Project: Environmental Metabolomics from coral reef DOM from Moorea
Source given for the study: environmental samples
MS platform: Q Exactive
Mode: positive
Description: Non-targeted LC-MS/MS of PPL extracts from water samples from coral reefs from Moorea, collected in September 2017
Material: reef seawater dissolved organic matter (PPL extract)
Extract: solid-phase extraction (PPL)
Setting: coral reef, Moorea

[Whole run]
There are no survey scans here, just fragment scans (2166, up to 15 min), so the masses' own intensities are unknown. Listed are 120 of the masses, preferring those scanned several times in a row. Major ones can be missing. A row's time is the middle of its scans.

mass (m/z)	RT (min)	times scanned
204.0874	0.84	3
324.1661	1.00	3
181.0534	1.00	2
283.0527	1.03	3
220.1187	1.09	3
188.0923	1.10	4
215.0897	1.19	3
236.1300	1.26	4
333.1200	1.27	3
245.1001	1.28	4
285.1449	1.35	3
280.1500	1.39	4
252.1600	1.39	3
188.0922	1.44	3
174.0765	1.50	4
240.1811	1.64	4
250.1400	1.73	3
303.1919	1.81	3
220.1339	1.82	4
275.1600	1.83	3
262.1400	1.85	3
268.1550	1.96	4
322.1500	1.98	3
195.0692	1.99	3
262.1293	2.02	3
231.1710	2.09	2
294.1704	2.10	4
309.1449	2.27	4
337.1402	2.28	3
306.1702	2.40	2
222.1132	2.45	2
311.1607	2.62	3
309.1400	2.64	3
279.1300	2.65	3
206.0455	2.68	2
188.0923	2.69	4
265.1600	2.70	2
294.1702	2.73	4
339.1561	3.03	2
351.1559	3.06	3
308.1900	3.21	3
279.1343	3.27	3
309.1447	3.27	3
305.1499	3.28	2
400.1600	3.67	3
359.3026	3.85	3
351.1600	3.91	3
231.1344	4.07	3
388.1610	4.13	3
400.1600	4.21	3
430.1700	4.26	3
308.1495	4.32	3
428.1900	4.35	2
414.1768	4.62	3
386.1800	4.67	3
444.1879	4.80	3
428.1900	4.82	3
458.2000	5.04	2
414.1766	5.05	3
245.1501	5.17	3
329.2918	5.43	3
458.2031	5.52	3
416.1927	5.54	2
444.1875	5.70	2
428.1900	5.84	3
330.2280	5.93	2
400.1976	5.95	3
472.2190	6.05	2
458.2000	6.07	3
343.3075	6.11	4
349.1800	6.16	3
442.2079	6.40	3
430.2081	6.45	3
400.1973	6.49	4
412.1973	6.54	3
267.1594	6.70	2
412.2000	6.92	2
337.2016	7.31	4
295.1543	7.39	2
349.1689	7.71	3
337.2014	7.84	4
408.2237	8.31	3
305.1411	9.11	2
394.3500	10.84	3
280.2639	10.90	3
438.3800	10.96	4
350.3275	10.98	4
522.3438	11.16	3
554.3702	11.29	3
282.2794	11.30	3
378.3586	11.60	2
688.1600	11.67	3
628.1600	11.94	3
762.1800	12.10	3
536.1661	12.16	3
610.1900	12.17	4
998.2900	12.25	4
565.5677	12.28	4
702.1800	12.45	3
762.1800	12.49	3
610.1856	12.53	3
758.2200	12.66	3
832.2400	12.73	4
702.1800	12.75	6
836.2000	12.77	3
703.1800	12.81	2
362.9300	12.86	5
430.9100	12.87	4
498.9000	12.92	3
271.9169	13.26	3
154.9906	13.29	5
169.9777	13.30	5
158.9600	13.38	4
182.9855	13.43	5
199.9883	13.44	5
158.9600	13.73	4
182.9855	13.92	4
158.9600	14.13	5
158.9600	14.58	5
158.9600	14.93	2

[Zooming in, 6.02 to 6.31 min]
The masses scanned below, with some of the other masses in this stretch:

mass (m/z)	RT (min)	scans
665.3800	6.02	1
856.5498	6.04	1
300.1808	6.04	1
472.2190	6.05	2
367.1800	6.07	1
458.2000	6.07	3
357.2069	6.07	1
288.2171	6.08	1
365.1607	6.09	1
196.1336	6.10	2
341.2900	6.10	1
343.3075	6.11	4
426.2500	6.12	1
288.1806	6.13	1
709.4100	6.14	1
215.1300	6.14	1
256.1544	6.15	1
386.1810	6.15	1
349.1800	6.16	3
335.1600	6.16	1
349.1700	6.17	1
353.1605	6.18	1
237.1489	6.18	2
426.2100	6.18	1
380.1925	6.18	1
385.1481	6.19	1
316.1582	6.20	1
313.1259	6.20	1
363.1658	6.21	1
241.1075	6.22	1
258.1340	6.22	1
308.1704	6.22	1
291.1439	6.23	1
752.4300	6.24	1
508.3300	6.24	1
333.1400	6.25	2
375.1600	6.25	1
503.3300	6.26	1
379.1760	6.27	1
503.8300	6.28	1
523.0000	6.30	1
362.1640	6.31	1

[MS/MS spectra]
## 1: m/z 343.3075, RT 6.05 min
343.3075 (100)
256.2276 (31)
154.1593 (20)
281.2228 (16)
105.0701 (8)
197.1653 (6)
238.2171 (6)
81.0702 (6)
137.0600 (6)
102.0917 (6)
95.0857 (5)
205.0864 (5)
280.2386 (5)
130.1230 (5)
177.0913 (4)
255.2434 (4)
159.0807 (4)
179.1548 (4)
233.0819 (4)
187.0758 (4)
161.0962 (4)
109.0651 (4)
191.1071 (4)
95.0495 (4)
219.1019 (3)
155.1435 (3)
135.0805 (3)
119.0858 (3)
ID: By mass alone: 154.1593 C10H20N+, 137.0600 C8H9O2+, 135.0805 C9H11O+, 130.1230 C7H16NO+, 119.0858 C9H11+, 109.0651 C7H9O+, 105.0701 C8H9+, 102.0917 C5H12NO+, 95.0857 C7H11+, 95.0495 C6H7O+, 81.0702 C6H9+. Formula candidates: C18H39N4O2+ 0.28. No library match.

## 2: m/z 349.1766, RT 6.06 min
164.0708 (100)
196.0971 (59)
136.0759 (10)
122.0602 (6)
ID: Best ion formula, uncertain: C18H25N2O5+. Confidence 0.79.
Fragment ions:
  m/z 196.0971 C10H14NO3+
  m/z 164.0708 C9H10NO2+
  m/z 136.0759 C8H10NO+
  m/z 122.0602 C7H8NO+

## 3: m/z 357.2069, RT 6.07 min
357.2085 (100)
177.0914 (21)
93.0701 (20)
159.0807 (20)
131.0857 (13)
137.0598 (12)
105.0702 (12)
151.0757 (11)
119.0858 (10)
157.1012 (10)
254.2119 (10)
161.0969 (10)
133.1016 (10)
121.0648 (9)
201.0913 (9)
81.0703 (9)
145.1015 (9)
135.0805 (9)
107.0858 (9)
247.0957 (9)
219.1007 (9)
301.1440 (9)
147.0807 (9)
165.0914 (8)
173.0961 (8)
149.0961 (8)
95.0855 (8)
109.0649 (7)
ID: Ion formula C22H29O4+; adduct and structure open. Confidence 1.00.
Fragment ions:
  m/z 357.2085 C22H29O4+ (precursor)
  m/z 301.1440 C18H21O4+ loss of C4H8
  m/z 201.0913 C13H13O2+
  m/z 177.0914 C11H13O2+
  m/z 173.0961 C12H13O+
  m/z 165.0914 C10H13O2+
  m/z 161.0969 C11H13O+
  m/z 159.0807 C11H11O+
  m/z 157.1012 C12H13+
  m/z 151.0757 C9H11O2+
  m/z 149.0961 C10H13O+
  m/z 147.0807 C10H11O+
  m/z 145.1015 C11H13+
  m/z 137.0598 C8H9O2+
  m/z 135.0805 C9H11O+
  m/z 133.1016 C10H13+
  m/z 131.0857 C10H11+
  m/z 121.0648 C8H9O+
  m/z 119.0858 C9H11+
  m/z 109.0649 C7H9O+
  m/z 107.0858 C8H11+
  m/z 105.0702 C8H9+
  m/z 95.0855 C7H11+
  m/z 93.0701 C7H9+
  m/z 81.0703 C6H9+

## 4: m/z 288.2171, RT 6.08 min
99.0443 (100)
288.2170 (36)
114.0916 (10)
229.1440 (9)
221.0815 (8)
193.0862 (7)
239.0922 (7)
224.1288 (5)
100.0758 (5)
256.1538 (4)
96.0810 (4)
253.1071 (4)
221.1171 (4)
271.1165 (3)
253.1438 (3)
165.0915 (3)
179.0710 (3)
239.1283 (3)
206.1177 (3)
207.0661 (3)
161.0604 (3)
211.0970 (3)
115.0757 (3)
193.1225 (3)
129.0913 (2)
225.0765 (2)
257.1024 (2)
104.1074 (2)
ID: Best ion formula, uncertain: C15H30NO4+. Confidence 0.88.
Fragment ions:
  m/z 288.2170 C15H30NO4+ (precursor)
  m/z 229.1440 C12H21O4+ loss of C3H9N
  m/z 114.0916 C6H12NO+
  m/z 100.0758 C5H10NO+
  m/z 99.0443 C5H7O2+

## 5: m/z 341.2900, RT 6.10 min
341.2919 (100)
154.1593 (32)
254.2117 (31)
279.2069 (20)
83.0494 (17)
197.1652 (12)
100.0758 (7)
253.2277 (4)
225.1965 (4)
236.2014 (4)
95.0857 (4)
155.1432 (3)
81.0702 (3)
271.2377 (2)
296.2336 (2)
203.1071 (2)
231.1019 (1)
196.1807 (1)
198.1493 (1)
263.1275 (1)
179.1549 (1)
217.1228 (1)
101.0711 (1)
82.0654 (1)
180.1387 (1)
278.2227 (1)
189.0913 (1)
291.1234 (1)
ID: C18H37N4O2+; most likely C18H36N4O2 as [M+H]+. No structure assigned. Confidence 0.72.
Fragment ions:
  m/z 341.2919 C18H37N4O2+ (precursor)
  m/z 296.2336 C16H30N3O2+ loss of C2H7N
  m/z 271.2377 C15H31N2O2+ loss of C3H6N2
  m/z 254.2117 C15H28NO2+ loss of C3H9N3
  m/z 253.2277 C15H29N2O+ loss of C3H8N2O
  m/z 236.2014 C15H26NO+
  m/z 225.1965 C13H25N2O+
  m/z 198.1493 C11H20NO2+
  m/z 197.1652 C11H21N2O+
  m/z 196.1807 C11H22N3+
  m/z 179.1549 C11H19N2+
  m/z 155.1432 C10H19O+
  m/z 154.1593 C10H20N+
  m/z 100.0758 C5H10NO+
  m/z 95.0857 C7H11+
  m/z 83.0494 C5H7O+
  m/z 81.0702 C6H9+

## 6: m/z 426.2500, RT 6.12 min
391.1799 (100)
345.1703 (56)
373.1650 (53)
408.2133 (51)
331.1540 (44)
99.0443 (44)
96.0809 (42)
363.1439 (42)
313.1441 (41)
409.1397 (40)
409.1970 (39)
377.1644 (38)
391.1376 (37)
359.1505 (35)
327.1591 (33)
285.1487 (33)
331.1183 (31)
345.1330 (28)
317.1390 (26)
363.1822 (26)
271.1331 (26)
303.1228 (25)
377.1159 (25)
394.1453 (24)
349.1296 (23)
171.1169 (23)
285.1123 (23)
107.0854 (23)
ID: Best ion formula, uncertain: C22H36NO7+. A better scan would help confirm this. Much of the strong signal is not assigned to this ion.

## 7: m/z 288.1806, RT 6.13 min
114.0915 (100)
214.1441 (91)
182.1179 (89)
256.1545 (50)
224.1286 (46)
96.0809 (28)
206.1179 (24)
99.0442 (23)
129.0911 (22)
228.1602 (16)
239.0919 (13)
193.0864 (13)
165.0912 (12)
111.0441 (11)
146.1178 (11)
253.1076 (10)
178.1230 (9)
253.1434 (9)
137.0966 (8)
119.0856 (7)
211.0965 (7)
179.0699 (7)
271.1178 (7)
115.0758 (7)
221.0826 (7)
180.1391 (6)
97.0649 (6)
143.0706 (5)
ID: Best ion formula, uncertain: C14H26NO5+. A better scan would help confirm this. Confidence 0.64.
Fragment ions:
  m/z 256.1545 C13H22NO4+ loss of CH4O
  m/z 253.1434 C14H21O4+ loss of H2O + NH3
  m/z 228.1602 C12H22NO3+ loss of C2H4O2
  m/z 224.1286 C12H18NO3+
  m/z 214.1441 C11H20NO3+ loss of C3H6O2
  m/z 211.0965 C11H15O4+
  m/z 206.1179 C12H16NO2+
  m/z 193.0864 C11H13O3+
  m/z 182.1179 C10H16NO2+
  m/z 180.1391 C11H18NO+
  m/z 178.1230 C11H16NO+
  m/z 146.1178 C7H16NO2+
  m/z 143.0706 C7H11O3+
  m/z 137.0966 C9H13O+
  m/z 129.0911 C7H13O2+
  m/z 119.0856 C9H11+
  m/z 115.0758 C6H11O2+
  m/z 114.0915 C6H12NO+
  m/z 111.0441 C6H7O2+
  m/z 99.0442 C5H7O2+
  m/z 97.0649 C6H9O+
  m/z 96.0809 C6H10N+

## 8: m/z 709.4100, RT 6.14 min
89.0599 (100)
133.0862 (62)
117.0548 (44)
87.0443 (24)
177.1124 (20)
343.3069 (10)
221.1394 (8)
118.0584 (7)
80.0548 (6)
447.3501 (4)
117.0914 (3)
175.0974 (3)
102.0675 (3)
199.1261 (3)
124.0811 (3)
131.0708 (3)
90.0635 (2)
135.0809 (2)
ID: By mass alone: 133.0862 C6H13O3+, 117.0548 C5H9O3+, 89.0599 C4H9O2+, 87.0443 C4H7O2+. No confident formula. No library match.

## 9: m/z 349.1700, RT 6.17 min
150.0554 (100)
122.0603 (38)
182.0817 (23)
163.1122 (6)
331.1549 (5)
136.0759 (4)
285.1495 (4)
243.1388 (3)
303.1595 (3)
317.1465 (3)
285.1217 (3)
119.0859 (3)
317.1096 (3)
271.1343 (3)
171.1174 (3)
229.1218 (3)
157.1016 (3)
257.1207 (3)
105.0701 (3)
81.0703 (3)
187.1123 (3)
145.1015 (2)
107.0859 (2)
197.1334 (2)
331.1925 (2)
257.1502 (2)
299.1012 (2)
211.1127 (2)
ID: By mass alone: 163.1122 C11H15O+, 122.0603 C7H8NO+. No confident formula. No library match.

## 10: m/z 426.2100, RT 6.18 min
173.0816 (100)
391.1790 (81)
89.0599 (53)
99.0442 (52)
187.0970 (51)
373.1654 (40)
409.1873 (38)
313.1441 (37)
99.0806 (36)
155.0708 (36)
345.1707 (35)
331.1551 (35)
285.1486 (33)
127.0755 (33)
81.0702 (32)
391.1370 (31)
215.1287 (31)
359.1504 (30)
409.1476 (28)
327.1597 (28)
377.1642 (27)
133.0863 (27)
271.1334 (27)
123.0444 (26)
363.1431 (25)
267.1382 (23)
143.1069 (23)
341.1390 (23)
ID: By mass alone: 155.0708 C8H11O3+, 143.1069 C8H15O2+, 133.0863 C6H13O3+, 127.0755 C7H11O2+, 123.0444 C7H7O2+, 99.0806 C6H11O+, 99.0442 C5H7O2+, 89.0599 C4H9O2+, 81.0702 C6H9+. No confident formula. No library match.

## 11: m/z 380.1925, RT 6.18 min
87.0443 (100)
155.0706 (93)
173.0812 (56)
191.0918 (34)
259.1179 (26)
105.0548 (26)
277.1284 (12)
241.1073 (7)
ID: [M+NH4]+ of C16H26O9, probably CC(O)CC(=O)OC(C)CC(=O)OC(C)CC(=O)OC(C)CC(=O)O. Confidence 0.71. Likely class: Carboxylic acids and derivatives.
Fragment ions:
  m/z 277.1284 C12H21O7+
  m/z 259.1179 C12H19O6+
  m/z 191.0918 C8H15O5+
  m/z 173.0812 C8H13O4+
  m/z 155.0706 C8H11O3+
  m/z 105.0548 C4H9O3+
  m/z 87.0443 C4H7O2+
Chance of each structure for C16H26O9 [M+NH4]+:
  CC(O)CC(=O)OC(C)CC(=O)OC(C)CC(=O)OC(C)CC(=O)O: 0.71
  not listed: 0.29

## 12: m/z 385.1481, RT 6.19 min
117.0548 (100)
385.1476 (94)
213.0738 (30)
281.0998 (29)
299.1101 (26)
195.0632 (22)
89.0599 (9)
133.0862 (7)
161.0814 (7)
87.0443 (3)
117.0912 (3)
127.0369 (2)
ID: Appears at about the same time as scan 11, and the two masses fit one molecule, C16H26O9, as [M+NH4]+ there and [M+Na]+ here. [M+Na]+ of C16H26O9; best candidate, uncertain: CC(O)CC(=O)OC(C)CC(=O)OC(C)CC(=O)OC(C)CC(=O)O. Confidence 0.56.
Fragment ions:
  m/z 385.1476 C16H26NaO9+ (precursor)
  m/z 299.1101 C12H20NaO7+ loss of C4H6O2
  m/z 281.0998 C12H18NaO6+
  m/z 213.0738 C8H14NaO5+
  m/z 195.0632 C8H12NaO4+
  m/z 161.0814 C7H13O4+
  m/z 133.0862 C6H13O3+
  m/z 117.0548 C5H9O3+
  m/z 89.0599 C4H9O2+
Chance of each structure for C16H26O9 [M+Na]+:
  CC(O)CC(=O)OC(C)CC(=O)OC(C)CC(=O)OC(C)CC(=O)O: 0.56
  not listed: 0.44

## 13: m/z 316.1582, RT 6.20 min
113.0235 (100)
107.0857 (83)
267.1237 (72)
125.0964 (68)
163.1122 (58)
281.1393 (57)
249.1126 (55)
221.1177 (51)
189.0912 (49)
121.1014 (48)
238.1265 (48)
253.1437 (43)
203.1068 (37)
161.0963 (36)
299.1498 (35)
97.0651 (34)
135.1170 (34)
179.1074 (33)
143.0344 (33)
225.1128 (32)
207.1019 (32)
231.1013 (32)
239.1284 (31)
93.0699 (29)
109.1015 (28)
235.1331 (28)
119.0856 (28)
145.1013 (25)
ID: Best ion formula, uncertain: C15H26NO4S+. Confidence 0.78.
Fragment ions:
  m/z 253.1437 C14H21O4+ loss of CH5NS
  m/z 239.1284 C13H19O4+ loss of C2H7NS
  m/z 238.1265 C13H20NOS+ loss of C2H6O3
  m/z 235.1331 C14H19O3+
  m/z 225.1128 C12H17O4+ loss of C3H9NS
  m/z 221.1177 C13H17O3+
  m/z 207.1019 C12H15O3+
  m/z 203.1068 C13H15O2+
  m/z 189.0912 C12H13O2+
  m/z 179.1074 C11H15O2+
  m/z 163.1122 C11H15O+
  m/z 161.0963 C11H13O+
  m/z 145.1013 C11H13+
  m/z 143.0344 C6H7O4+
  m/z 135.1170 C10H15+
  m/z 125.0964 C8H13O+
  m/z 121.1014 C9H13+
  m/z 119.0856 C9H11+
  m/z 113.0235 C5H5O3+
  m/z 109.1015 C8H13+
  m/z 107.0857 C8H11+
  m/z 97.0651 C6H9O+
  m/z 93.0699 C7H9+

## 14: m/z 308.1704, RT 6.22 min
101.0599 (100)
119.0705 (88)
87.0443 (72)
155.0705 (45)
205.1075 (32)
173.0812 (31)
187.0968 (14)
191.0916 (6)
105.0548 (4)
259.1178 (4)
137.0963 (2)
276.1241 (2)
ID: [M+NH4]+ of C13H22O7; best candidate, uncertain: COC(=O)CC(C)OC(=O)CC(C)OC(=O)CC(C)O. Confidence 0.51. Likely class: Carboxylic acids and derivatives.
Fragment ions:
  m/z 205.1075 C9H17O5+
  m/z 191.0916 C8H15O5+
  m/z 187.0968 C9H15O4+
  m/z 173.0812 C8H13O4+
  m/z 155.0705 C8H11O3+
  m/z 119.0705 C5H11O3+
  m/z 105.0548 C4H9O3+
  m/z 101.0599 C5H9O2+
  m/z 87.0443 C4H7O2+
Chance of each structure for C13H22O7 [M+NH4]+:
  COC(=O)CC(C)OC(=O)CC(C)OC(=O)CC(C)O: 0.51
  not listed: 0.49

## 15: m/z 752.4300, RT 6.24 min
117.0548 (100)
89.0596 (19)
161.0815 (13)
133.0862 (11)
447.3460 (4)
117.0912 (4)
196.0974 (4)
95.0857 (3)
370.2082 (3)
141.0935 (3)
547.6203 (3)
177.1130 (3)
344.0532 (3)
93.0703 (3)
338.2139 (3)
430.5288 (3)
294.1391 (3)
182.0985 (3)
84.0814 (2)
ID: [M+NH4]+ of C32H62O18; best candidate, uncertain: COC(=O)COCCOCCOCCOCCOCCOCCOCCOCCOCCOCCOCCOCCOCCOCC(=O)OC. Confidence 0.60. Likely class: Carboxylic acids and derivatives.
Fragment ions:
  m/z 161.0815 C7H13O4+
  m/z 133.0862 C6H13O3+
  m/z 117.0548 C5H9O3+
  m/z 89.0596 C4H9O2+
Chance of each structure for C32H62O18 [M+NH4]+:
  COC(=O)COCCOCCOCCOCCOCCOCCOCCOCCOCCOCCOCCOCCOCCOCC(=O)OC: 0.60
  O=C(O)CCOCCOCCOCCOCCOCCOCCOCCOCCOCCOCCOCCOCCOCCOCCC(=O)O: 0.11
  not listed: 0.29

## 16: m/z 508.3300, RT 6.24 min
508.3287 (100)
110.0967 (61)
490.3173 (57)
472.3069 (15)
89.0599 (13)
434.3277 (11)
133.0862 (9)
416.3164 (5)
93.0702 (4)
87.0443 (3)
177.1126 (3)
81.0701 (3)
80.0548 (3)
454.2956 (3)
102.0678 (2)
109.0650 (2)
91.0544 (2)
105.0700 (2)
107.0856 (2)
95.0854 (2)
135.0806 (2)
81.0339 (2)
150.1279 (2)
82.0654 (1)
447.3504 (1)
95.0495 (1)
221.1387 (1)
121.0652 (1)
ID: C28H46NO7+; most likely C28H45NO7 as [M+H]+. No structure assigned. Confidence 0.85.
Fragment ions:
  m/z 508.3287 C28H46NO7+ (precursor)
  m/z 490.3173 C28H44NO6+ loss of H2O
  m/z 472.3069 C28H42NO5+ loss of 2 H2O
  m/z 454.2956 C28H40NO4+ loss of 3 H2O
  m/z 434.3277 C26H44NO4+ loss of C2H2O3
  m/z 416.3164 C26H42NO3+ loss of C2H4O4
  m/z 110.0967 C7H12N+
  m/z 93.0702 C7H9+
  m/z 87.0443 C4H7O2+
  m/z 81.0701 C6H9+

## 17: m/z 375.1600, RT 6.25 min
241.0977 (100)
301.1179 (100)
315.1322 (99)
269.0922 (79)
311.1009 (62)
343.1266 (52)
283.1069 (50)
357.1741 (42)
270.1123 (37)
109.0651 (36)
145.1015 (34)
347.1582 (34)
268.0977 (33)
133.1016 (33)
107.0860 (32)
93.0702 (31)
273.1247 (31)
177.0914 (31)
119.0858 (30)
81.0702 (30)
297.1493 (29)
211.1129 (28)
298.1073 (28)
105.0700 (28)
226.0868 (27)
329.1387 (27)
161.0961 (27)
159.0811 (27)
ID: By mass alone: 145.1015 C11H13+, 133.1016 C10H13+, 119.0858 C9H11+, 109.0651 C7H9O+, 107.0860 C8H11+, 105.0700 C8H9+, 93.0702 C7H9+, 81.0702 C6H9+. No confident formula. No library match.

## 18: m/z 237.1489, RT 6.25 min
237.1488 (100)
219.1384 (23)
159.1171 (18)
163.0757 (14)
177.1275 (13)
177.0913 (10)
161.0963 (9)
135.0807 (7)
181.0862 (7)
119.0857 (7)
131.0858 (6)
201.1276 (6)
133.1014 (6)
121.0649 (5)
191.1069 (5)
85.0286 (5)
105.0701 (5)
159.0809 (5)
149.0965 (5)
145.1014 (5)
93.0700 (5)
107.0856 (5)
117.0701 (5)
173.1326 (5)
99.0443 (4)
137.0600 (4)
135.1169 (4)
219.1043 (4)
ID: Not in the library, but it fragments like parthenolide (C=C1C(=O)OC2C1CCC(C)=CCCC1(C)OC21) offset by -12.0000 = -C. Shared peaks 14, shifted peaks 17. So [M+H]+ of C14H20O3. The formula is firmer than the structure.
Fragment ions:
  m/z 237.1488 C14H21O3+ (precursor)
  m/z 219.1384 C14H19O2+ loss of H2O
  m/z 201.1276 C14H17O+ loss of 2 H2O
  m/z 191.1069 C12H15O2+ loss of C2H6O
  m/z 177.1275 C12H17O+ loss of C2H4O2
  m/z 177.0913 C11H13O2+ loss of C3H8O
  m/z 173.1326 C13H17+ loss of CH2O2 + H2O
  m/z 163.0757 C10H11O2+ loss of C4H10O
  m/z 161.0963 C11H13O+ loss of C3H8O2
  m/z 159.1171 C12H15+ loss of C2H6O3
  m/z 159.0809 C11H11O+
  m/z 149.0965 C10H13O+ loss of C4H8O2
  m/z 145.1014 C11H13+ loss of C3H8O3
  m/z 137.0600 C8H9O2+
  m/z 135.1169 C10H15+
  m/z 135.0807 C9H11O+
  m/z 133.1014 C10H13+
  m/z 131.0858 C10H11+
  m/z 121.0649 C8H9O+
  m/z 119.0857 C9H11+
  m/z 117.0701 C9H9+
  m/z 107.0856 C8H11+
  m/z 105.0701 C8H9+
  m/z 93.0700 C7H9+

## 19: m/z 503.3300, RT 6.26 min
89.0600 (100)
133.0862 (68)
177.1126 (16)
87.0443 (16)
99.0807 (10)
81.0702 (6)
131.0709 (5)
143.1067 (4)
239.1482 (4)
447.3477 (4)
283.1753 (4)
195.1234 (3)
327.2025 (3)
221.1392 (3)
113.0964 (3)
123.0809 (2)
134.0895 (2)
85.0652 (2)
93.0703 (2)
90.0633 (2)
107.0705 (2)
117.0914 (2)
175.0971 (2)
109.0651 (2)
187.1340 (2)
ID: By mass alone: 133.0862 C6H13O3+, 99.0807 C6H11O+, 89.0600 C4H9O2+, 87.0443 C4H7O2+, 81.0702 C6H9+. No confident formula. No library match.

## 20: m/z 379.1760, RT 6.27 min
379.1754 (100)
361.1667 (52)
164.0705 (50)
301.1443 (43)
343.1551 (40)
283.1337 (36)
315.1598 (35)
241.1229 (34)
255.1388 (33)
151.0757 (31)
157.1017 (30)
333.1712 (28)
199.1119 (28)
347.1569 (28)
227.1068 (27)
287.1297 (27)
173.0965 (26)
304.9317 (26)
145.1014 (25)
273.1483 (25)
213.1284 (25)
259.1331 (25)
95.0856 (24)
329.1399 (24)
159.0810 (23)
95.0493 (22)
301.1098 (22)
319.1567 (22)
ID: C20H27O7+; most likely C20H26O7 as [M+H]+. No structure assigned. Confidence 0.91.
Fragment ions:
  m/z 379.1754 C20H27O7+ (precursor)
  m/z 343.1551 C20H23O5+ loss of 2 H2O
  m/z 333.1712 C19H25O5+ loss of CH2O2
  m/z 329.1399 C19H21O5+
  m/z 315.1598 C19H23O4+ loss of CH2O2 + H2O
  m/z 301.1443 C18H21O4+ loss of C2H6O3
  m/z 283.1337 C18H19O3+
  m/z 273.1483 C17H21O3+
  m/z 259.1331 C16H19O3+
  m/z 255.1388 C17H19O2+
  m/z 241.1229 C16H17O2+
  m/z 227.1068 C15H15O2+
  m/z 213.1284 C15H17O+
  m/z 199.1119 C14H15O+
  m/z 173.0965 C12H13O+
  m/z 159.0810 C11H11O+
  m/z 157.1017 C12H13+
  m/z 151.0757 C9H11O2+
  m/z 145.1014 C11H13+
  m/z 95.0856 C7H11+
  m/z 95.0493 C6H7O+

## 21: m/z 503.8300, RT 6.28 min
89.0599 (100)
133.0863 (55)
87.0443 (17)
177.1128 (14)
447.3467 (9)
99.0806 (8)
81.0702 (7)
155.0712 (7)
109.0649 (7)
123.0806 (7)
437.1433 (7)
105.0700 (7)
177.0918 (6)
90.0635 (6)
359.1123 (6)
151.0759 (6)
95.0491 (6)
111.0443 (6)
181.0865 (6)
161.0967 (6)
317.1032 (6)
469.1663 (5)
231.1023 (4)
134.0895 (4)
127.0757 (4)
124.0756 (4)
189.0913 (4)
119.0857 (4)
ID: By mass alone: 151.0759 C9H11O2+, 133.0863 C6H13O3+, 123.0806 C8H11O+, 111.0443 C6H7O2+, 109.0649 C7H9O+, 105.0700 C8H9+, 99.0806 C6H11O+, 95.0491 C6H7O+, 89.0599 C4H9O2+, 87.0443 C4H7O2+, 81.0702 C6H9+. No confident formula. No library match.

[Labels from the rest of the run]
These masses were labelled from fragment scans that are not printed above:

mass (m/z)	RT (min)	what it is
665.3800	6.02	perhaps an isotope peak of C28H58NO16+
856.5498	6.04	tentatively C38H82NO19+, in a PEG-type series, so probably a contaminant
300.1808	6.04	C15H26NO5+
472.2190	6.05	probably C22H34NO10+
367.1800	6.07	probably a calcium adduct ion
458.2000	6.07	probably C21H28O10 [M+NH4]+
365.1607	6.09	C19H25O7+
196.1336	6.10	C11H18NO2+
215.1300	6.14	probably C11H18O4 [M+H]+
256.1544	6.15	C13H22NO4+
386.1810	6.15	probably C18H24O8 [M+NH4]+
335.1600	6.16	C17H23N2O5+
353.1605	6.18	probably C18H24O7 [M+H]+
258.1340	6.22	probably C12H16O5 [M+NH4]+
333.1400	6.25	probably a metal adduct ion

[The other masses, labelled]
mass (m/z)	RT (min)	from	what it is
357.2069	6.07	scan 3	C22H29O4+
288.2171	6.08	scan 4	tentatively C15H30NO4+
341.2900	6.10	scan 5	probably C18H36N4O2 [M+H]+
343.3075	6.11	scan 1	unlabelled
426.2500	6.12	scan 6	tentatively C22H36NO7+ (the spectrum may be mixed)
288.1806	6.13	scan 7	tentatively C14H26NO5+
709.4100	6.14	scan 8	unlabelled
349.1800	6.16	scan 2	tentatively C18H25N2O5+
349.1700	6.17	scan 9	unlabelled
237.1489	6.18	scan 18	probably C14H20O3 [M+H]+
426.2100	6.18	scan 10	unlabelled
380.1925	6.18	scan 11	likely CC(O)CC(=O)OC(C)CC(=O)OC(C)CC(=O)OC(C)CC(=O)O, C16H26O9 [M+NH4]+
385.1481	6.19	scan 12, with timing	probably [M+Na]+ of the molecule that gives 380.1925 (C16H26O9)
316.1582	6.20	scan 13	tentatively C15H26NO4S+
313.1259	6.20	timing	probably [M+Na]+ of the molecule that gives 308.1704 (tentatively COC(=O)CC(C)OC(=O)CC(C)OC(=O)CC(C)O)
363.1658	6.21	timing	probably [M+H]+ of the molecule that gives 380.1925 (C16H26O9)
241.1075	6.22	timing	probably [M+H]+ of the molecule that gives 258.1340 (C12H16O5)
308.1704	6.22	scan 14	tentatively COC(=O)CC(C)OC(=O)CC(C)OC(=O)CC(C)O, C13H22O7 [M+NH4]+
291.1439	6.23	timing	probably [M+H]+ of the molecule that gives 308.1704 (tentatively COC(=O)CC(C)OC(=O)CC(C)OC(=O)CC(C)O)
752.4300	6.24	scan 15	tentatively COC(=O)COCCOCCOCCOCCOCCOCCOCCOCCOCCOCCOCCOCCOCCOCC(=O)OC, C32H62O18 [M+NH4]+, usually a lab contaminant
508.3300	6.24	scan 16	probably C28H45NO7 [M+H]+
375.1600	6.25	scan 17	unlabelled
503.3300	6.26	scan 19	unlabelled
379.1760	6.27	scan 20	probably C20H26O7 [M+H]+
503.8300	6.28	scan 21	unlabelled
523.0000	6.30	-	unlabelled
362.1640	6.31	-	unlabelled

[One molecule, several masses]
- At 6.18 min, 3 masses probably come from one molecule, likely CC(O)CC(=O)OC(C)CC(=O)OC(C)CC(=O)OC(C)CC(=O)O (C16H26O9): 380.1925 [M+NH4]+, 363.1658 [M+H]+ and 385.1481 [M+Na]+.
- At 6.22 min, 2 masses probably come from one molecule, C12H16O5: 258.1340 [M+NH4]+ and 241.1075 [M+H]+.
- At 6.22 min, 3 masses probably come from one molecule, tentatively COC(=O)CC(C)OC(=O)CC(C)OC(=O)CC(C)O (C13H22O7): 308.1704 [M+NH4]+, 291.1439 [M+H]+ and 313.1259 [M+Na]+.